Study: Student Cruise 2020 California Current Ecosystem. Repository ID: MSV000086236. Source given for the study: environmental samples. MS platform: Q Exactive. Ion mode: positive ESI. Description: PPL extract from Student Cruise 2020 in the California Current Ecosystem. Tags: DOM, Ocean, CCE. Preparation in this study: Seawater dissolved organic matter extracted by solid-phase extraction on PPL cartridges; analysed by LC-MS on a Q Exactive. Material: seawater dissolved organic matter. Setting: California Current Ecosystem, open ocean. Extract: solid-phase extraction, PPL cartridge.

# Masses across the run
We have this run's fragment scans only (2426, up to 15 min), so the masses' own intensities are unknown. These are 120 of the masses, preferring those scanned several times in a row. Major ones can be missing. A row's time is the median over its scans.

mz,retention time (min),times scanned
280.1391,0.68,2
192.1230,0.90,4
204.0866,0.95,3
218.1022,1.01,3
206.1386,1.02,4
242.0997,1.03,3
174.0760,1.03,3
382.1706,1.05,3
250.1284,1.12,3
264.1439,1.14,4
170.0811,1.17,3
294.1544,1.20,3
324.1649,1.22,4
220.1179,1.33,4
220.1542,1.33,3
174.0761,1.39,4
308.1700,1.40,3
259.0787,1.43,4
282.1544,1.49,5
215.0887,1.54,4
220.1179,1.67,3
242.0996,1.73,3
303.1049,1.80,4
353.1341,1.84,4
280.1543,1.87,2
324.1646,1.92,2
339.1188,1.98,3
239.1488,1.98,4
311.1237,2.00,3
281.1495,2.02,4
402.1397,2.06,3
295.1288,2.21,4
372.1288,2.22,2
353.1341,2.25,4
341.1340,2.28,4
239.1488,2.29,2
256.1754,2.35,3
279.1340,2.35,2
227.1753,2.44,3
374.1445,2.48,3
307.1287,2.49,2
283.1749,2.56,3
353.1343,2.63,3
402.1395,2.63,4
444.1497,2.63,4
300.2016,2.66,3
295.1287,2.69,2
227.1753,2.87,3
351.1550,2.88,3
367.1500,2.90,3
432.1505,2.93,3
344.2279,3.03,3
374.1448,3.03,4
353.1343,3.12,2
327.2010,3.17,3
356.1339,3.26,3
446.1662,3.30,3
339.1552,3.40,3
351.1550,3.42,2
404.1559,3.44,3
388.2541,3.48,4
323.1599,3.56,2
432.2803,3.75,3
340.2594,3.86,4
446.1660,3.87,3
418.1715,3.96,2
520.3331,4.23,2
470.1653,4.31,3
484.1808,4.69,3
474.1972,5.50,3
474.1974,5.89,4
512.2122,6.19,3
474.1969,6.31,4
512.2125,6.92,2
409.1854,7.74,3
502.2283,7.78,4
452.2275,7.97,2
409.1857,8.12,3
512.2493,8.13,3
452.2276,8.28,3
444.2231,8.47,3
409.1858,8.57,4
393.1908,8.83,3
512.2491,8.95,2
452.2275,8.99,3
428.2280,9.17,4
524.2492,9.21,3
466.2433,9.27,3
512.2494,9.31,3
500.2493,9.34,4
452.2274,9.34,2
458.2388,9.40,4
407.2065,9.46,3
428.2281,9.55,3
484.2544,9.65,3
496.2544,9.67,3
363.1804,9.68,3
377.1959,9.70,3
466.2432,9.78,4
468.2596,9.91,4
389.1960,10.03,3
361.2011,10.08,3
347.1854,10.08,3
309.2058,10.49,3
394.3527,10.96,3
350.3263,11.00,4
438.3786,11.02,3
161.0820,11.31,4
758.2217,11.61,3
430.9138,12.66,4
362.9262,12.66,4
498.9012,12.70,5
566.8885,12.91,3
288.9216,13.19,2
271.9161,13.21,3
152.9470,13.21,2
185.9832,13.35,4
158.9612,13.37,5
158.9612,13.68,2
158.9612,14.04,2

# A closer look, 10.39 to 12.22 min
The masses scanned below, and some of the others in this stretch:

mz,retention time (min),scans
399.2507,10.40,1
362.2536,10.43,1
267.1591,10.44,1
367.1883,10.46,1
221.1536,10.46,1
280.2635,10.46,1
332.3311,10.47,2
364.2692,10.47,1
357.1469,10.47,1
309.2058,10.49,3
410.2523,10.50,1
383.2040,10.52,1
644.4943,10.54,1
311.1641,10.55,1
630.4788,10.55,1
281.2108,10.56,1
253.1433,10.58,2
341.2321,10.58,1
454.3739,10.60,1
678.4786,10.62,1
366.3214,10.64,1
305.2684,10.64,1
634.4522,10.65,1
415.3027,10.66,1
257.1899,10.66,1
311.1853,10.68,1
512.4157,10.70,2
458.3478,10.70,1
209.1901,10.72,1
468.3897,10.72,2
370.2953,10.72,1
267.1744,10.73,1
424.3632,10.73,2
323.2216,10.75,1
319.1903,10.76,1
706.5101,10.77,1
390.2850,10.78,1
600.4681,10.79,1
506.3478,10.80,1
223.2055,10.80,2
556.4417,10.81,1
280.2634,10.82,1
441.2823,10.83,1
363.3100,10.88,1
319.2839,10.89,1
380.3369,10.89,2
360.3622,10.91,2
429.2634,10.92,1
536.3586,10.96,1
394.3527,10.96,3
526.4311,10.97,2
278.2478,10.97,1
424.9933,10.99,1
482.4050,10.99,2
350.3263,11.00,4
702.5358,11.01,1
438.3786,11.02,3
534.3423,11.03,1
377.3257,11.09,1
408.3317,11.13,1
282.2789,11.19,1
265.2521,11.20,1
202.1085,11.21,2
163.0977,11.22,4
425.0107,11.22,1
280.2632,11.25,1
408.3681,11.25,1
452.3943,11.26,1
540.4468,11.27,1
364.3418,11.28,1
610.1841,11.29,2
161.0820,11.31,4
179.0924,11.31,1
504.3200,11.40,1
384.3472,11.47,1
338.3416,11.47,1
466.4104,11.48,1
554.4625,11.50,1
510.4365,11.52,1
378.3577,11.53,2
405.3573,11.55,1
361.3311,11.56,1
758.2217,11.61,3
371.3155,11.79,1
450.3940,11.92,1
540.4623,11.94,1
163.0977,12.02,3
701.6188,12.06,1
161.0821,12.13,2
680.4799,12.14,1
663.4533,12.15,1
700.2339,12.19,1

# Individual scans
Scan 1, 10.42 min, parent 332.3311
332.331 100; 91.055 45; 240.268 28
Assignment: [M]+ of C23H42N; a weak lead is Benzyl-dimethyl-tetradecylammonium, CCCCCCCCCCCCCC[N+](C)(C)Cc1ccccc1 or something close to it.
Structure candidates for C23H42N [M]+, most likely first:
  Benzyl-dimethyl-tetradecylammonium, CCCCCCCCCCCCCC[N+](C)(C)Cc1ccccc1, p=0.32
  other, p=0.68
Peak assignments:
  m/z 332.331 C23H42N+ (precursor)
  m/z 91.055 C7H7+

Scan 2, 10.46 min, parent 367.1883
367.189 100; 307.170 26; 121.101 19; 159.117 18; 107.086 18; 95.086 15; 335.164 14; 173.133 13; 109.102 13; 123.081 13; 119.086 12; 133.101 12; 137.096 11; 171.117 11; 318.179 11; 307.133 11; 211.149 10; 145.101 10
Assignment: Tentative composition C21H28NaO4+.
Peak assignments:
  m/z 367.189 C21H28NaO4+ (precursor)
  m/z 335.164 C20H24NaO3+ (CH4O lost)
  m/z 307.170 C21H23O2+
  m/z 307.133 C18H20NaO3+ (C3H8O lost)
  m/z 211.149 C16H19+
  m/z 173.133 C13H17+
  m/z 171.117 C13H15+
  m/z 159.117 C12H15+
  m/z 145.101 C11H13+
  m/z 137.096 C9H13O+
  m/z 133.101 C10H13+
  m/z 123.081 C8H11O+
  m/z 121.101 C9H13+
  m/z 119.086 C9H11+
  m/z 109.102 C8H13+
  m/z 107.086 C8H11+
  m/z 95.086 C7H11+

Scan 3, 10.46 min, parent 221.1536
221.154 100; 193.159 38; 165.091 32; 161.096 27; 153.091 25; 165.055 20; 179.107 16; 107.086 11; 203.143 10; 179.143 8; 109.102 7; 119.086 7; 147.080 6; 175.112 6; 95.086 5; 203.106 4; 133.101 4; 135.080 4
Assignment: Ion C14H21O2+, likely [M+H]+ of C14H20O2; structure open.
Peak assignments:
  m/z 221.154 C14H21O2+ (precursor)
  m/z 203.143 C14H19O+ (H2O lost)
  m/z 193.159 C13H21O+ (CO lost)
  m/z 179.143 C12H19O+ (C2H2O lost)
  m/z 179.107 C11H15O2+ (C3H6 lost)
  m/z 175.112 C12H15O+ (C2H6O lost)
  m/z 165.091 C10H13O2+ (C4H8 lost)
  m/z 161.096 C11H13O+ (C3H8O lost)
  m/z 153.091 C9H13O2+ (C5H8 lost)
  m/z 147.080 C10H11O+ (C4H10O lost)
  m/z 135.080 C9H11O+ (C5H10O lost)
  m/z 133.101 C10H13+ (C4H8O2 lost)
  m/z 119.086 C9H11+
  m/z 109.102 C8H13+
  m/z 107.086 C8H11+
  m/z 95.086 C7H11+

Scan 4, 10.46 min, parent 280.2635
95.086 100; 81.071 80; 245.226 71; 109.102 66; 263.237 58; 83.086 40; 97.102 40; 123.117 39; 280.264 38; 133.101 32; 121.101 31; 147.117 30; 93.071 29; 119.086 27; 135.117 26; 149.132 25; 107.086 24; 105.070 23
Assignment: Likely the lipid FA 18:2 amide (C18H33NO, [M+H]+).
Peak assignments:
  m/z 280.264 C18H34NO+ (precursor)
  m/z 263.237 C18H31O+ (NH3 lost)
  m/z 245.226 C18H29+ (H2O + NH3 lost)
  m/z 149.132 C11H17+
  m/z 147.117 C11H15+
  m/z 135.117 C10H15+
  m/z 133.101 C10H13+
  m/z 123.117 C9H15+
  m/z 121.101 C9H13+
  m/z 119.086 C9H11+
  m/z 109.102 C8H13+
  m/z 107.086 C8H11+
  m/z 105.070 C8H9+
  m/z 97.102 C7H13+
  m/z 95.086 C7H11+
  m/z 93.071 C7H9+
  m/z 83.086 C6H11+
  m/z 81.071 C6H9+

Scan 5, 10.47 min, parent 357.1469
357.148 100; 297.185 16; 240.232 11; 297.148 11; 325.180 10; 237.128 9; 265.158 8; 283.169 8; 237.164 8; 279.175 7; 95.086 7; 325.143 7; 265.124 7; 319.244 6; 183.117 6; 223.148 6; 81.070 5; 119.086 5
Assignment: By mass alone: 119.086 C9H11+, 95.086 C7H11+, 81.070 C6H9+.

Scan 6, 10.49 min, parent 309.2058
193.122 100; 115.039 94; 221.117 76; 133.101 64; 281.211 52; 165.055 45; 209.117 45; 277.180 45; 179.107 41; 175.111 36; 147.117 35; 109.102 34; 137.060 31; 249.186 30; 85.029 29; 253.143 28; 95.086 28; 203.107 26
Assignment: Ion formula C18H29O4+; adduct and structure open.
Peak assignments:
  m/z 281.211 C17H29O3+ (CO lost)
  m/z 277.180 C17H25O3+ (CH4O lost)
  m/z 249.186 C16H25O2+ (C2H4O2 lost)
  m/z 209.117 C12H17O3+
  m/z 193.122 C12H17O2+
  m/z 179.107 C11H15O2+
  m/z 165.055 C9H9O3+
  m/z 147.117 C11H15+
  m/z 137.060 C8H9O2+
  m/z 133.101 C10H13+
  m/z 115.039 C5H7O3+
  m/z 109.102 C8H13+
  m/z 95.086 C7H11+
  m/z 85.029 C4H5O2+

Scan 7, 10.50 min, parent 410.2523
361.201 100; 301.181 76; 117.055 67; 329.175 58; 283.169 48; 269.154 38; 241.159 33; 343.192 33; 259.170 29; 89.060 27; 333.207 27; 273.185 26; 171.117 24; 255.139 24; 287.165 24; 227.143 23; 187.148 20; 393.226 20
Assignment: Ion C22H36NO6+, likely [M+NH4]+ of C22H32O6; structure open.
Peak assignments:
  m/z 343.192 C21H27O4+
  m/z 333.207 C20H29O4+ (C2H7NO2 lost)
  m/z 329.175 C20H25O4+
  m/z 301.181 C19H25O3+
  m/z 283.169 C19H23O2+
  m/z 259.170 C17H23O2+
  m/z 187.148 C14H19+
  m/z 171.117 C13H15+
  m/z 117.055 C5H9O3+

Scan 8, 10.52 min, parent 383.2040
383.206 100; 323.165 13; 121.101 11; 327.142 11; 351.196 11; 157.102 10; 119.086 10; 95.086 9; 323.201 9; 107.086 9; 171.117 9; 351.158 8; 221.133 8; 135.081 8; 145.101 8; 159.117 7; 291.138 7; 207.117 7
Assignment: Ion formula C18H32NaO7+; adduct and structure open. Another ion of the same compound would help confirm this.
Peak assignments:
  m/z 383.206 C18H32NaO7+ (precursor)
  m/z 327.142 C14H24NaO7+ (C4H8 lost)
  m/z 207.117 C16H15+
  m/z 171.117 C13H15+
  m/z 159.117 C12H15+
  m/z 157.102 C12H13+
  m/z 145.101 C11H13+
  m/z 135.081 C9H11O+
  m/z 121.101 C9H13+
  m/z 119.086 C9H11+
  m/z 107.086 C8H11+
  m/z 95.086 C7H11+

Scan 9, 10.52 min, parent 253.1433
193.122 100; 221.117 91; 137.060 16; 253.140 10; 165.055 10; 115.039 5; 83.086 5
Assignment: Ion C14H21O4+, likely [M+H]+ of C14H20O4; structure open.
Structure candidates for C14H20O4 [M+H]+, most likely first:
  COC(=O)CCC(=O)C1=C(C)C(=O)CCC1(C)C (in silico), p=0.09
  COC(=O)C1(C)CC2C(=O)CC1(C)C(=O)C2(C)C, p=0.07
  other, p=0.84
Peak assignments:
  m/z 221.117 C13H17O3+ (CH4O lost)
  m/z 193.122 C12H17O2+ (C2H4O2 lost)
  m/z 165.055 C9H9O3+ (C5H12O lost)
  m/z 137.060 C8H9O2+
  m/z 115.039 C5H7O3+
  m/z 83.086 C6H11+

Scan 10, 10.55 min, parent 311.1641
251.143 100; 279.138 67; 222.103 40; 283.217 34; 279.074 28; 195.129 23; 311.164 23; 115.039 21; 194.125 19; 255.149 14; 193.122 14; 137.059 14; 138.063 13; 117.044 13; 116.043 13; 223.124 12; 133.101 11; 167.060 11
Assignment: Tentative composition C20H23O3+.
Peak assignments:
  m/z 311.164 C20H23O3+ (precursor)
  m/z 279.138 C19H19O2+ (CH4O lost)
  m/z 251.143 C18H19O+ (C2H4O2 lost)
  m/z 193.122 C12H17O2+
  m/z 137.059 C8H9O2+
  m/z 133.101 C10H13+
  m/z 115.039 C5H7O3+

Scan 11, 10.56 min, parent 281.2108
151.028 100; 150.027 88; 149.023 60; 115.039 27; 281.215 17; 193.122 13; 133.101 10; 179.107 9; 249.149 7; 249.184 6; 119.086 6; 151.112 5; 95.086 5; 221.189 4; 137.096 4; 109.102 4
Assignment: Tentative composition C17H29O3+. Much of the strong signal is not assigned to this ion.

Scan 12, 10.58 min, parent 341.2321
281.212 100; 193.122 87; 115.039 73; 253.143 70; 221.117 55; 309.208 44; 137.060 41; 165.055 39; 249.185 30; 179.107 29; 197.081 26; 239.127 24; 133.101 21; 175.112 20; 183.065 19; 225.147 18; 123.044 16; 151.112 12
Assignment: Ion C19H33O5+, likely [M+H]+ of C19H32O5; structure open.
Peak assignments:
  m/z 309.208 C18H29O4+ (CH4O lost)
  m/z 281.212 C17H29O3+ (C2H4O2 lost)
  m/z 249.185 C16H25O2+ (C3H8O3 lost)
  m/z 197.081 C10H13O4+
  m/z 193.122 C12H17O2+
  m/z 183.065 C9H11O4+
  m/z 179.107 C11H15O2+
  m/z 175.112 C12H15O+
  m/z 165.055 C9H9O3+
  m/z 151.112 C10H15O+
  m/z 137.060 C8H9O2+
  m/z 133.101 C10H13+
  m/z 123.044 C7H7O2+
  m/z 115.039 C5H7O3+

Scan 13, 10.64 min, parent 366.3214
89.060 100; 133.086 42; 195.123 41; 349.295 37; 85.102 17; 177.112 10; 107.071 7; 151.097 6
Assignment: Ion C19H44NO5+, likely [M+NH4]+ of C19H40O5; structure open. Class: Organooxygen compounds.
Structure candidates for C19H40O5 [M+NH4]+, most likely first:
  2-[2-[2-(2-undecoxyethoxy)ethoxy]ethoxy]ethanol, CCCCCCCCCCCOCCOCCOCCOCCO, p=0.49
  other, p=0.51
Peak assignments:
  m/z 349.295 C19H41O5+ (NH3 lost)
  m/z 195.123 C8H19O5+
  m/z 151.097 C6H15O4+
  m/z 107.071 C4H11O3+
  m/z 85.102 C6H13+

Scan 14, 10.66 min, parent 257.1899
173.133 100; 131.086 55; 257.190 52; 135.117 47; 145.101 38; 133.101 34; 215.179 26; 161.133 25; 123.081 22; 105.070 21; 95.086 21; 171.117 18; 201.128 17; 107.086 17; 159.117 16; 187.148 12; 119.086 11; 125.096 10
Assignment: Ion formula C18H25O+; adduct and structure open.
Peak assignments:
  m/z 257.190 C18H25O+ (precursor)
  m/z 215.179 C16H23+ (C2H2O lost)
  m/z 201.128 C14H17O+ (C4H8 lost)
  m/z 187.148 C14H19+ (C4H6O lost)
  m/z 173.133 C13H17+ (C5H8O lost)
  m/z 171.117 C13H15+ (C5H10O lost)
  m/z 161.133 C12H17+ (C6H8O lost)
  m/z 159.117 C12H15+ (C6H10O lost)
  m/z 145.101 C11H13+
  m/z 135.117 C10H15+
  m/z 133.101 C10H13+
  m/z 131.086 C10H11+
  m/z 125.096 C8H13O+
  m/z 123.081 C8H11O+
  m/z 119.086 C9H11+
  m/z 107.086 C8H11+
  m/z 105.070 C8H9+
  m/z 95.086 C7H11+

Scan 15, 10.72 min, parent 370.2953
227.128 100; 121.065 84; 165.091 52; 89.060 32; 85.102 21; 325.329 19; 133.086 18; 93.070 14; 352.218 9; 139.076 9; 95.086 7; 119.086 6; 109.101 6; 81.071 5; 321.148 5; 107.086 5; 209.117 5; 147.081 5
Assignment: Ion C21H40NO4+, likely [M+NH4]+ of C21H36O4; structure open.
Structure candidates for C21H36O4 [M+NH4]+, most likely first:
  CCCCCCC(C)(C)c1ccc(OCCOCCOCCO)cc1, p=0.29
  other, p=0.71
Peak assignments:
  m/z 227.128 C12H19O4+
  m/z 165.091 C10H13O2+
  m/z 147.081 C10H11O+
  m/z 139.076 C8H11O2+
  m/z 121.065 C8H9O+
  m/z 119.086 C9H11+
  m/z 109.101 C8H13+
  m/z 107.086 C8H11+
  m/z 95.086 C7H11+
  m/z 93.070 C7H9+
  m/z 85.102 C6H13+
  m/z 81.071 C6H9+

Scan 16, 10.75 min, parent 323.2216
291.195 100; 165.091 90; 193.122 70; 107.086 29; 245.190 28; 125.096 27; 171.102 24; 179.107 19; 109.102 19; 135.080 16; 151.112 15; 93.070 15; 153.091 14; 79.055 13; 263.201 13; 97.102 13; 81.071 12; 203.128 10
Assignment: Ion C19H31O4+, likely [M+H]+ of C19H30O4; structure open.
Peak assignments:
  m/z 291.195 C18H27O3+ (CH4O lost)
  m/z 263.201 C17H27O2+ (C2H4O2 lost)
  m/z 245.190 C17H25O+ (C2H6O3 lost)
  m/z 203.128 C10H19O4+
  m/z 193.122 C12H17O2+
  m/z 179.107 C11H15O2+
  m/z 171.102 C9H15O3+
  m/z 165.091 C10H13O2+
  m/z 153.091 C9H13O2+
  m/z 151.112 C10H15O+
  m/z 135.080 C9H11O+
  m/z 125.096 C8H13O+
  m/z 109.102 C8H13+
  m/z 107.086 C8H11+
  m/z 97.102 C7H13+
  m/z 93.070 C7H9+
  m/z 81.071 C6H9+
  m/z 79.055 C6H7+

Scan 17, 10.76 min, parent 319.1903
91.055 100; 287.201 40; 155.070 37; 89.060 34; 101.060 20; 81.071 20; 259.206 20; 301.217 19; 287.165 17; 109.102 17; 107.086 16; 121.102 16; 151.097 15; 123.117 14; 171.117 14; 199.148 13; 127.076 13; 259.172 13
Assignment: Ion C19H27O4+, likely [M+H]+ of C19H26O4; structure open.
Structure candidates for C19H26O4 [M+H]+, most likely first:
  2-(1-phenylpentoxycarbonyl)cyclohexane-1-carboxylic acid, CCCCC(OC(=O)C1CCCCC1C(=O)O)c1ccccc1, p=0.15
  CCCC(Cc1ccccc1)OC(=O)C1CCCCC1C(=O)O, p=0.04
  other, p=0.81
Peak assignments:
  m/z 287.165 C18H23O3+ (CH4O lost)
  m/z 171.117 C13H15+
  m/z 155.070 C8H11O3+
  m/z 151.097 C6H15O4+
  m/z 127.076 C7H11O2+
  m/z 123.117 C9H15+
  m/z 121.102 C9H13+
  m/z 109.102 C8H13+
  m/z 107.086 C8H11+
  m/z 101.060 C5H9O2+
  m/z 91.055 C7H7+
  m/z 81.071 C6H9+

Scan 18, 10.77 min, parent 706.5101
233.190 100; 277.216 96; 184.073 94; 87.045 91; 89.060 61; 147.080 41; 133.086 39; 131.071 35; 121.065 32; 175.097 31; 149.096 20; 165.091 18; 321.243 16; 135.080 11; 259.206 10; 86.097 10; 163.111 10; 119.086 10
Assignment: By mass alone: 133.086 C6H13O3+, 131.071 C6H11O3+, 121.065 C8H9O+, 119.086 C9H11+, 89.060 C4H9O2+, 87.045 C4H7O2+, 86.097 C5H12N+. Possible markers: 133.086 (polyethylene glycol unit), 89.060 (polyethylene glycol unit).

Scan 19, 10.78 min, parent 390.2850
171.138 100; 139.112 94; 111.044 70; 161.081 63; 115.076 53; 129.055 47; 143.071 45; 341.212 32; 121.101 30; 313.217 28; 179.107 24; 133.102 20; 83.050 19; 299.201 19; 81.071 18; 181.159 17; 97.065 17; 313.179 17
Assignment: Ion C20H40NO6+, likely [M+NH4]+ of C20H36O6; structure open. Class: Fatty Acyls.
Peak assignments:
  m/z 181.159 C12H21O+
  m/z 179.107 C11H15O2+
  m/z 171.138 C10H19O2+
  m/z 161.081 C7H13O4+
  m/z 143.071 C7H11O3+
  m/z 139.112 C9H15O+
  m/z 133.102 C10H13+
  m/z 129.055 C6H9O3+
  m/z 121.101 C9H13+
  m/z 115.076 C6H11O2+
  m/z 111.044 C6H7O2+
  m/z 97.065 C6H9O+
  m/z 83.050 C5H7O+
  m/z 81.071 C6H9+

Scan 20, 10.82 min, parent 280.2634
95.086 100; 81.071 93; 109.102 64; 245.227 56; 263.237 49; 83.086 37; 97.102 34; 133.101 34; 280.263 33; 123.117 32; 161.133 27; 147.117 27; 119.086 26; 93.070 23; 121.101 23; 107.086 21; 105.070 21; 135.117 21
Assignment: Ion formula C18H34NO+; adduct and structure open.
Peak assignments:
  m/z 280.263 C18H34NO+ (precursor)
  m/z 263.237 C18H31O+ (NH3 lost)
  m/z 245.227 C18H29+ (H2O + NH3 lost)
  m/z 147.117 C11H15+
  m/z 135.117 C10H15+
  m/z 133.101 C10H13+
  m/z 123.117 C9H15+
  m/z 121.101 C9H13+
  m/z 119.086 C9H11+
  m/z 109.102 C8H13+
  m/z 107.086 C8H11+
  m/z 105.070 C8H9+
  m/z 97.102 C7H13+
  m/z 95.086 C7H11+
  m/z 93.070 C7H9+
  m/z 83.086 C6H11+
  m/z 81.071 C6H9+

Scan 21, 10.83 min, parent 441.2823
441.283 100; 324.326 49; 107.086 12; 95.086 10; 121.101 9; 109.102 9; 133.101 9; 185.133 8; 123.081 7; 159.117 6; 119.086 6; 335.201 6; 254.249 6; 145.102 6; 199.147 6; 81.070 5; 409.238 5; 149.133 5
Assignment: By mass alone: 159.117 C12H15+, 149.133 C11H17+, 145.102 C11H13+, 133.101 C10H13+, 123.081 C8H11O+, 121.101 C9H13+, 119.086 C9H11+, 109.102 C8H13+, 107.086 C8H11+, 95.086 C7H11+, 81.070 C6H9+.

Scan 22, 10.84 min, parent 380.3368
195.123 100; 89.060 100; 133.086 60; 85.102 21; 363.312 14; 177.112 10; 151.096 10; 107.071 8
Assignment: [M+NH4]+ of C20H42O5; probably 3,6,9,12-Tetraoxatetracosan-1-ol, CCCCCCCCCCCCOCCOCCOCCOCCO or a near isomer.
Peak assignments:
  m/z 363.312 C20H43O5+ (NH3 lost)
  m/z 195.123 C8H19O5+
  m/z 151.096 C6H15O4+
  m/z 107.071 C4H11O3+
  m/z 85.102 C6H13+

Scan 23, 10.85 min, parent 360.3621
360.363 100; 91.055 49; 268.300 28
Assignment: Cetalkonium, CCCCCCCCCCCCCCCC[N+](C)(C)Cc1ccccc1 or a close isomer (C25H46N, [M]+). Class: Benzene and substituted derivatives.
Peak assignments:
  m/z 360.363 C25H46N+ (precursor)
  m/z 268.300 C18H38N+ (C7H8 lost)
  m/z 91.055 C7H7+

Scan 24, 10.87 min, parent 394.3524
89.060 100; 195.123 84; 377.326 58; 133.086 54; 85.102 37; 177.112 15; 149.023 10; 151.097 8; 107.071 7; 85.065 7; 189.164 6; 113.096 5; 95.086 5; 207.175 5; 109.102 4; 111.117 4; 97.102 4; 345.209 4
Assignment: Ion C21H48NO5+, likely [M+NH4]+ of C21H44O5; structure open.
Structure candidates for C21H44O5 [M+NH4]+, most likely first:
  2-[2-[2-(2-tridecoxyethoxy)ethoxy]ethoxy]ethanol, CCCCCCCCCCCCCOCCOCCOCCOCCO, p=0.13
  2-[2-[2-(2-tridecan-7-yloxyethoxy)ethoxy]ethoxy]ethanol, CCCCCCC(CCCCCC)OCCOCCOCCOCCO, p=0.06
  CCCCCCCCCCCC(C)OCCOCCOCCOCCO (in silico), p=0.04
  other, p=0.77
Peak assignments:
  m/z 377.326 C21H45O5+ (NH3 lost)
  m/z 207.175 C14H23O+
  m/z 195.123 C8H19O5+
  m/z 189.164 C14H21+
  m/z 151.097 C6H15O4+
  m/z 113.096 C7H13O+
  m/z 111.117 C8H15+
  m/z 109.102 C8H13+
  m/z 107.071 C4H11O3+
  m/z 97.102 C7H13+
  m/z 95.086 C7H11+
  m/z 85.102 C6H13+
  m/z 85.065 C5H9O+

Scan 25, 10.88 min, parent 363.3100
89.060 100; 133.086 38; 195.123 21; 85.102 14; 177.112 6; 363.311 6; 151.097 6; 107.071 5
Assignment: Appears at about the same time as scan 22, and the two masses fit one molecule, C20H42O5, as [M+NH4]+ there and [M+H]+ here. That would make the ion C20H43O5+.
Peak assignments:
  m/z 363.311 C20H43O5+ (precursor)
  m/z 195.123 C8H19O5+
  m/z 151.097 C6H15O4+
  m/z 107.071 C4H11O3+
  m/z 85.102 C6H13+

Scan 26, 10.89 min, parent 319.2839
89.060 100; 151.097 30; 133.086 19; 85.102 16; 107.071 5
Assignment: [M+H]+ of Triethylene Glycol Monododecyl Ether (C18H38O4); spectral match. CCCCCCCCCCCCOCCOCCOCCO Branching and double-bond position are not determined by this spectrum.
Peak assignments:
  m/z 151.097 C6H15O4+
  m/z 107.071 C4H11O3+
  m/z 85.102 C6H13+

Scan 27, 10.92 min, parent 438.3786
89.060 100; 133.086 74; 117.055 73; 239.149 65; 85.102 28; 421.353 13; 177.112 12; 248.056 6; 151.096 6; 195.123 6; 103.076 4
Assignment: Ion C23H52NO6+, likely [M+NH4]+ of C23H48O6; structure open.
Peak assignments:
  m/z 421.353 C23H49O6+ (NH3 lost)
  m/z 239.149 C10H23O6+
  m/z 195.123 C8H19O5+
  m/z 151.096 C6H15O4+
  m/z 117.055 C5H9O3+
  m/z 103.076 C5H11O2+
  m/z 85.102 C6H13+

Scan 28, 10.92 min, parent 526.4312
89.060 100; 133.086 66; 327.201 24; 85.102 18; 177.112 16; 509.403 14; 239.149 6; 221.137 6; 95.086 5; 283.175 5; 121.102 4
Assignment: Ion C27H60NO8+, likely [M+NH4]+ of C27H56O8; structure open. Class: Organooxygen compounds.
Structure candidates for C27H56O8 [M+NH4]+, most likely first:
  CCCCCCCCCCCCCOCCOCCOCCOCCOCCOCCOCCO, p=0.19
  CCCCCCCCCCCC(C)OCCOCCOCCOCCOCCOCCOCCO (in silico), p=0.10
  other, p=0.71
Peak assignments:
  m/z 283.175 C12H27O7+
  m/z 239.149 C10H23O6+
  m/z 121.102 C9H13+
  m/z 95.086 C7H11+
  m/z 85.102 C6H13+

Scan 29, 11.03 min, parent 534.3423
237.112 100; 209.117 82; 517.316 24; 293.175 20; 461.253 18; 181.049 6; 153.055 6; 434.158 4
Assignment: Ion C30H48NO7+, likely [M+NH4]+ of C30H44O7; structure open.
Peak assignments:
  m/z 517.316 C30H45O7+ (NH3 lost)
  m/z 461.253 C26H37O7+ (C4H11N lost)
  m/z 237.112 C13H17O4+
  m/z 209.117 C12H17O3+
  m/z 181.049 C9H9O4+
  m/z 153.055 C8H9O3+

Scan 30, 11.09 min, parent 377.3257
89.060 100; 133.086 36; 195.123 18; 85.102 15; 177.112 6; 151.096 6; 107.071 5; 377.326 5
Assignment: Ion C21H45O5+, likely [M+H]+ of C21H44O5; structure open.
Structure candidates for C21H44O5 [M+H]+, most likely first:
  2-[2-[2-(2-tridecoxyethoxy)ethoxy]ethoxy]ethanol, CCCCCCCCCCCCCOCCOCCOCCOCCO, p=0.43
  2-[2-[2-[2-(11-methyldodecoxy)ethoxy]ethoxy]ethoxy]ethanol, CC(C)CCCCCCCCCCOCCOCCOCCOCCO, p=0.05
  other, p=0.52
Peak assignments:
  m/z 377.326 C21H45O5+ (precursor)
  m/z 195.123 C8H19O5+
  m/z 151.096 C6H15O4+
  m/z 107.071 C4H11O3+
  m/z 85.102 C6H13+

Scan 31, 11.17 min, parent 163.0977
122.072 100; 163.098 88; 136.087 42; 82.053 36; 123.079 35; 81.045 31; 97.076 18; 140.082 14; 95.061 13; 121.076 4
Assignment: Ion formula C8H11N4+; adduct and structure open.
Peak assignments:
  m/z 163.098 C8H11N4+ (precursor)
  m/z 136.087 C7H10N3+ (HCN lost)
  m/z 123.079 C6H9N3+•
  m/z 122.072 C6H8N3+ (C2H3N lost)
  m/z 121.076 C7H9N2+ (CH2N2 lost)
  m/z 97.076 C5H9N2+ (C3H2N2 lost)
  m/z 95.061 C5H7N2+ (C3H4N2 lost)
  m/z 81.045 C4H5N2+ (C4H6N2 lost)

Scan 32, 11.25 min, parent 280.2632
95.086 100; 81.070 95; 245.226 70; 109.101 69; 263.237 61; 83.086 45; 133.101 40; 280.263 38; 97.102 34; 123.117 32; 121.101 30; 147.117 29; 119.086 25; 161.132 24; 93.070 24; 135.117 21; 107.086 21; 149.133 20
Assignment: Ion formula C18H34NO+; adduct and structure open. Class: Fatty Acyls.
Peak assignments:
  m/z 280.263 C18H34NO+ (precursor)
  m/z 245.226 C18H29+ (H2O + NH3 lost)
  m/z 149.133 C11H17+
  m/z 147.117 C11H15+
  m/z 135.117 C10H15+
  m/z 133.101 C10H13+
  m/z 123.117 C9H15+
  m/z 121.101 C9H13+
  m/z 119.086 C9H11+
  m/z 109.101 C8H13+
  m/z 107.086 C8H11+
  m/z 97.102 C7H13+
  m/z 95.086 C7H11+
  m/z 93.070 C7H9+
  m/z 83.086 C6H11+
  m/z 81.070 C6H9+

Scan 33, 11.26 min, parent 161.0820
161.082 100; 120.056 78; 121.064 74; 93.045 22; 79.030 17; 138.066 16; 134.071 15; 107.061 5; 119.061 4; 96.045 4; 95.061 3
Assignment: Ion formula C8H9N4+; adduct and structure open.
Peak assignments:
  m/z 161.082 C8H9N4+ (precursor)
  m/z 134.071 C7H8N3+ (HCN lost)
  m/z 121.064 C6H7N3+•
  m/z 120.056 C6H6N3+ (C2H3N lost)
  m/z 119.061 C7H7N2+ (CH2N2 lost)
  m/z 107.061 C6H7N2+ (C2H2N2 lost)
  m/z 95.061 C5H7N2+ (C3H2N2 lost)
  m/z 93.045 C5H5N2+ (C3H4N2 lost)
  m/z 79.030 C4H3N2+ (C4H6N2 lost)

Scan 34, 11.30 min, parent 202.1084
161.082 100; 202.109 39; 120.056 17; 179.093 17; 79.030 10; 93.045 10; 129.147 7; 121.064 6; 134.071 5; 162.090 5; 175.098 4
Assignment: Ion formula C10H12N5+; adduct and structure open.
Peak assignments:
  m/z 202.109 C10H12N5+ (precursor)
  m/z 175.098 C9H11N4+ (HCN lost)
  m/z 161.082 C8H9N4+ (C2H3N lost)
  m/z 134.071 C7H8N3+ (C3H4N2 lost)
  m/z 120.056 C6H6N3+ (C4H6N2 lost)
  m/z 93.045 C5H5N2+
  m/z 79.030 C4H3N2+

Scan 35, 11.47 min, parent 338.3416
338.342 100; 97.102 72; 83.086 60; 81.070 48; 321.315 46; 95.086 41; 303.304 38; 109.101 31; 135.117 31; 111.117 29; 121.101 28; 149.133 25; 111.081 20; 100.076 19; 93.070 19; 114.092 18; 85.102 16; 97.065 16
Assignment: Ion formula C22H44NO+; adduct and structure open. Class: Fatty Acyls.
Peak assignments:
  m/z 338.342 C22H44NO+ (precursor)
  m/z 149.133 C11H17+
  m/z 135.117 C10H15+
  m/z 121.101 C9H13+
  m/z 114.092 C6H12NO+
  m/z 111.117 C8H15+
  m/z 111.081 C7H11O+
  m/z 109.101 C8H13+
  m/z 100.076 C5H10NO+
  m/z 97.102 C7H13+
  m/z 97.065 C6H9O+
  m/z 95.086 C7H11+
  m/z 93.070 C7H9+
  m/z 85.102 C6H13+
  m/z 83.086 C6H11+
  m/z 81.070 C6H9+

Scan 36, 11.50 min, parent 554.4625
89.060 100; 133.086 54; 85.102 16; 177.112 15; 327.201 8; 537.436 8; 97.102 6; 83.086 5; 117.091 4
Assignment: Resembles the [M+NH4]+ spectrum of Polidocanol (CCCCCCCCCCCCOCCOCCOCCOCCOCCOCCOCCOCCOCCO, m/z 600.4681); the precursor differs by -CH2O2. So [M+NH4]+ of C29H60O8. Treat the relationship as a lead only.
Peak assignments:
  m/z 117.091 C6H13O2+
  m/z 97.102 C7H13+
  m/z 85.102 C6H13+
  m/z 83.086 C6H11+

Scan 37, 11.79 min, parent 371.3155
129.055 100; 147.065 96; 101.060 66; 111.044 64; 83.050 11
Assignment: Neutral formula C22H42O4 ([M+H]+); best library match Di(2-ethylhexyl) adipate, SMILES C(CC)(CCCC)COC(=O)CCCCC(=O)OCC(CC)CCCC.
Peak assignments:
  m/z 147.065 C6H11O4+
  m/z 129.055 C6H9O3+
  m/z 111.044 C6H7O2+
  m/z 101.060 C5H9O2+
  m/z 83.050 C5H7O+

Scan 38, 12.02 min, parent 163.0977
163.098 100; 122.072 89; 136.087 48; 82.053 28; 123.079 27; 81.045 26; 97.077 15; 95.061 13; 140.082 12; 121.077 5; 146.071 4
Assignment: Ion formula C8H11N4+; adduct and structure open.
Peak assignments:
  m/z 163.098 C8H11N4+ (precursor)
  m/z 146.071 C8H8N3+ (NH3 lost)
  m/z 136.087 C7H10N3+ (HCN lost)
  m/z 123.079 C6H9N3+•
  m/z 122.072 C6H8N3+ (C2H3N lost)
  m/z 121.077 C7H9N2+ (CH2N2 lost)
  m/z 97.077 C5H9N2+ (C3H2N2 lost)
  m/z 95.061 C5H7N2+ (C3H4N2 lost)
  m/z 81.045 C4H5N2+ (C4H6N2 lost)

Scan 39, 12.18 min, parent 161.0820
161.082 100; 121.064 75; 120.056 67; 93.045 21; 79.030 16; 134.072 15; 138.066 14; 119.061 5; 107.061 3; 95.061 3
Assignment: Ion formula C8H9N4+; adduct and structure open.
Peak assignments:
  m/z 161.082 C8H9N4+ (precursor)
  m/z 134.072 C7H8N3+ (HCN lost)
  m/z 121.064 C6H7N3+•
  m/z 120.056 C6H6N3+ (C2H3N lost)
  m/z 119.061 C7H7N2+ (CH2N2 lost)
  m/z 107.061 C6H7N2+ (C2H2N2 lost)
  m/z 95.061 C5H7N2+ (C3H2N2 lost)
  m/z 93.045 C5H5N2+ (C3H4N2 lost)
  m/z 79.030 C4H3N2+ (C4H6N2 lost)

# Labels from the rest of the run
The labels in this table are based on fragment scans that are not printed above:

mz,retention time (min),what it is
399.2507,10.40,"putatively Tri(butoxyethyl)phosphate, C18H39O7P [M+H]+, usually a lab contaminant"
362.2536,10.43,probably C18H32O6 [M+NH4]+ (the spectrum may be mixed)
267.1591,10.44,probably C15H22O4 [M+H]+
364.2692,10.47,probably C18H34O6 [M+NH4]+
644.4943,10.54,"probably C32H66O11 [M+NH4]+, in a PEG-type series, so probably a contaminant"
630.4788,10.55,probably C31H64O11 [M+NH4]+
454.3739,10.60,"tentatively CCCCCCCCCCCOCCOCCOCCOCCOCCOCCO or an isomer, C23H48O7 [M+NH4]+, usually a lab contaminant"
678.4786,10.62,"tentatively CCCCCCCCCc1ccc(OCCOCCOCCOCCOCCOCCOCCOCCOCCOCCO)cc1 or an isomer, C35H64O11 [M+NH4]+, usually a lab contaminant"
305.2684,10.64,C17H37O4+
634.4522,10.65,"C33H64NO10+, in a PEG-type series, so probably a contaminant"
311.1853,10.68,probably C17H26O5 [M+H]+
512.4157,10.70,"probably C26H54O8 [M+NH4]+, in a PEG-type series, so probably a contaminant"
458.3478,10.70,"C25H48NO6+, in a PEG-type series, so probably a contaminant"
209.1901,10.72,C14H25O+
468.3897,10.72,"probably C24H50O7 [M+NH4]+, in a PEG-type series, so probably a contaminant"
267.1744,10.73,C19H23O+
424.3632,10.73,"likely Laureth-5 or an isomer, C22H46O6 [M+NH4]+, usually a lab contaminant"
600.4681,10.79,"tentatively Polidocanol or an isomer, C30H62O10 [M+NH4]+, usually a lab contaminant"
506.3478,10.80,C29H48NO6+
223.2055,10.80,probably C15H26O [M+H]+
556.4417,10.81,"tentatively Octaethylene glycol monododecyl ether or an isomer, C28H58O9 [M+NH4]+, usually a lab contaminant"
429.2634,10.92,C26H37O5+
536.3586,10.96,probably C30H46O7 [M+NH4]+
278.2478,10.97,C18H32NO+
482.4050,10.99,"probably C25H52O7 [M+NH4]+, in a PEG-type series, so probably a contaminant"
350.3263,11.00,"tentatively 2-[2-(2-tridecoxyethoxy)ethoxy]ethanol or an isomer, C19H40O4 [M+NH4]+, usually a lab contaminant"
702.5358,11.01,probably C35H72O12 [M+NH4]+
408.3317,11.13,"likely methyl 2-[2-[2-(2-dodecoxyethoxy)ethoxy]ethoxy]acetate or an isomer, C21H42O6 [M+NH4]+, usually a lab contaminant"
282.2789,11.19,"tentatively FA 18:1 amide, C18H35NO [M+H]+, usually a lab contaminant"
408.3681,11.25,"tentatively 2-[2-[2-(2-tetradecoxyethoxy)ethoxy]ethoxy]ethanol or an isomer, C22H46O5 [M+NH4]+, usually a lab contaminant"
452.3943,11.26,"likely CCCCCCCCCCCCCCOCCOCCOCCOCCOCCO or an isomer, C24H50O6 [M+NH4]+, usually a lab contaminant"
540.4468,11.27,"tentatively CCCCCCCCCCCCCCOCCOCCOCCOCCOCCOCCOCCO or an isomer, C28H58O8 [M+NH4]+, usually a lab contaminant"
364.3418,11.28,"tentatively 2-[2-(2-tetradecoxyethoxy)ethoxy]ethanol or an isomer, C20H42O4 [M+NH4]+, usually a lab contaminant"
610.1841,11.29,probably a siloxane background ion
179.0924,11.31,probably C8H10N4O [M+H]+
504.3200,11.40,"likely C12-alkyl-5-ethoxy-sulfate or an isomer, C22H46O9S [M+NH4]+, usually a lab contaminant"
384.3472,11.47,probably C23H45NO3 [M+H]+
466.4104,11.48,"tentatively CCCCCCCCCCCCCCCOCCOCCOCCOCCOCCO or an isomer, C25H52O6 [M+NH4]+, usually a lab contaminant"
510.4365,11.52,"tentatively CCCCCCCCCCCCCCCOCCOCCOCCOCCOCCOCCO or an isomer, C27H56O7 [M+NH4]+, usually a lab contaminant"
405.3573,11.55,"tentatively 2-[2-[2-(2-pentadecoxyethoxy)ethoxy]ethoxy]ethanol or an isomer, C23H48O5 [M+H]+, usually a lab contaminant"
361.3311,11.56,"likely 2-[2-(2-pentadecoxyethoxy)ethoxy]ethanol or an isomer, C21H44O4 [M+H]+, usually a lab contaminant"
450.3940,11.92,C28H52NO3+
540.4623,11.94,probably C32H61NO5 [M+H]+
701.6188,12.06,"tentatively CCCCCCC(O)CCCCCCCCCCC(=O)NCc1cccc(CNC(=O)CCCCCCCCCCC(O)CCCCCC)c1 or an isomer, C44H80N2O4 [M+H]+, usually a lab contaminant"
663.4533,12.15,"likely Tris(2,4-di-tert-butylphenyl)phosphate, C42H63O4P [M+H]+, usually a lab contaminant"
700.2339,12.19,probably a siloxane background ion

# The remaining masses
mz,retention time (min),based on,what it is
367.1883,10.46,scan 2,tentatively C21H28NaO4+
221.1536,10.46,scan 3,probably C14H20O2 [M+H]+
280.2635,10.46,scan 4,"likely FA 18:2 amide, C18H33NO [M+H]+"
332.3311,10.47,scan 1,"tentatively Benzyl-dimethyl-tetradecylammonium or an isomer, C23H42N [M]+, usually a lab contaminant"
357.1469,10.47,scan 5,not assigned
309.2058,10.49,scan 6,C18H29O4+
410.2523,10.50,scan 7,probably C22H32O6 [M+NH4]+
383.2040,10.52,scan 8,probably C18H32NaO7+
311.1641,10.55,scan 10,tentatively C20H23O3+
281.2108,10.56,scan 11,tentatively C17H29O3+ (the spectrum may be mixed)
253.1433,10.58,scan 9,probably C14H20O4 [M+H]+
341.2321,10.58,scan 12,probably C19H32O5 [M+H]+
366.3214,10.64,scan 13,probably C19H40O5 [M+NH4]+
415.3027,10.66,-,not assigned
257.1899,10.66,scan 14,C18H25O+
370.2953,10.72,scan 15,"probably C21H36O4 [M+NH4]+, in a PEG-type series, so probably a contaminant"
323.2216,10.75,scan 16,probably C19H30O4 [M+H]+
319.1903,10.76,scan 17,probably C19H26O4 [M+H]+
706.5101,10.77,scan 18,not assigned
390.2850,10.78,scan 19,probably C20H36O6 [M+NH4]+
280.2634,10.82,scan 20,C18H34NO+
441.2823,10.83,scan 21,not assigned
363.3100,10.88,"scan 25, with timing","probably [M+H]+ of the molecule that gives 380.3369 (likely 3,6,9,12-Tetraoxatetracosan-1-ol or an isomer), usually a lab contaminant"
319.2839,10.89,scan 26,"putatively Triethylene Glycol Monododecyl Ether or an isomer, C18H38O4 [M+H]+, usually a lab contaminant"
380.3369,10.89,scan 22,"likely 3,6,9,12-Tetraoxatetracosan-1-ol or an isomer, C20H42O5 [M+NH4]+, usually a lab contaminant"
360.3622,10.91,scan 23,"Cetalkonium or an isomer, C25H46N [M]+, usually a lab contaminant"
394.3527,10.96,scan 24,"probably C21H44O5 [M+NH4]+, in a PEG-type series, so probably a contaminant"
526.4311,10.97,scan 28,"probably C27H56O8 [M+NH4]+, in a PEG-type series, so probably a contaminant"
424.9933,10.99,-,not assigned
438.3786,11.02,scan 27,"probably C23H48O6 [M+NH4]+, in a PEG-type series, so probably a contaminant"
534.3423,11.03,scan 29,probably C30H44O7 [M+NH4]+
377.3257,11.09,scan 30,probably C21H44O5 [M+H]+
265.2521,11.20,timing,"probably [M+H-NH3]+ of the molecule that gives 282.2789 (tentatively FA 18:1 amide), usually a lab contaminant"
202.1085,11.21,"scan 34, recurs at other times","C10H12N5+ (perhaps background, or a peak's tail)"
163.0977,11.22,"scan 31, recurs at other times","C8H11N4+ (perhaps background, or a peak's tail)"
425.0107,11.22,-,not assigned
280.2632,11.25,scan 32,C18H34NO+
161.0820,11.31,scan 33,C8H9N4+
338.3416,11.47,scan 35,C22H44NO+
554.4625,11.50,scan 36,"probably C29H60O8 [M+NH4]+, in a PEG-type series, so probably a contaminant"
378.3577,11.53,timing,"probably [M+NH4]+ of the molecule that gives 361.3311 (likely 2-[2-(2-pentadecoxyethoxy)ethoxy]ethanol or an isomer), usually a lab contaminant"
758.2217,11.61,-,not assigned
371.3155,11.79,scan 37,"putatively Di(2-ethylhexyl) adipate, C22H42O4 [M+H]+, usually a lab contaminant"
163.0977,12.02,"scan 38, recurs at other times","C8H11N4+ (perhaps background, or a peak's tail)"
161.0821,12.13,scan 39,C8H9N4+
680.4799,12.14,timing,"probably [M+NH4]+ of the molecule that gives 663.4533 (likely Tris(2,4-di-tert-butylphenyl)phosphate), usually a lab contaminant"

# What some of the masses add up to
- At 10.89 min, 2 masses probably come from one molecule, likely 3,6,9,12-Tetraoxatetracosan-1-ol or an isomer (C20H42O5), usually a lab contaminant: 380.3369 [M+NH4]+ and 363.3100 [M+H]+.
- At 11.19 min, 2 masses probably come from one molecule, tentatively FA 18:1 amide (C18H35NO), usually a lab contaminant: 282.2789 [M+H]+ and 265.2521 [M+H-NH3]+.
- At 11.56 min, 2 masses probably come from one molecule, likely 2-[2-(2-pentadecoxyethoxy)ethoxy]ethanol or an isomer (C21H44O4), usually a lab contaminant: 361.3311 [M+H]+ and 378.3577 [M+NH4]+.
- At 12.15 min, 2 masses probably come from one molecule, likely Tris(2,4-di-tert-butylphenyl)phosphate (C42H63O4P), usually a lab contaminant: 663.4533 [M+H]+ and 680.4799 [M+NH4]+.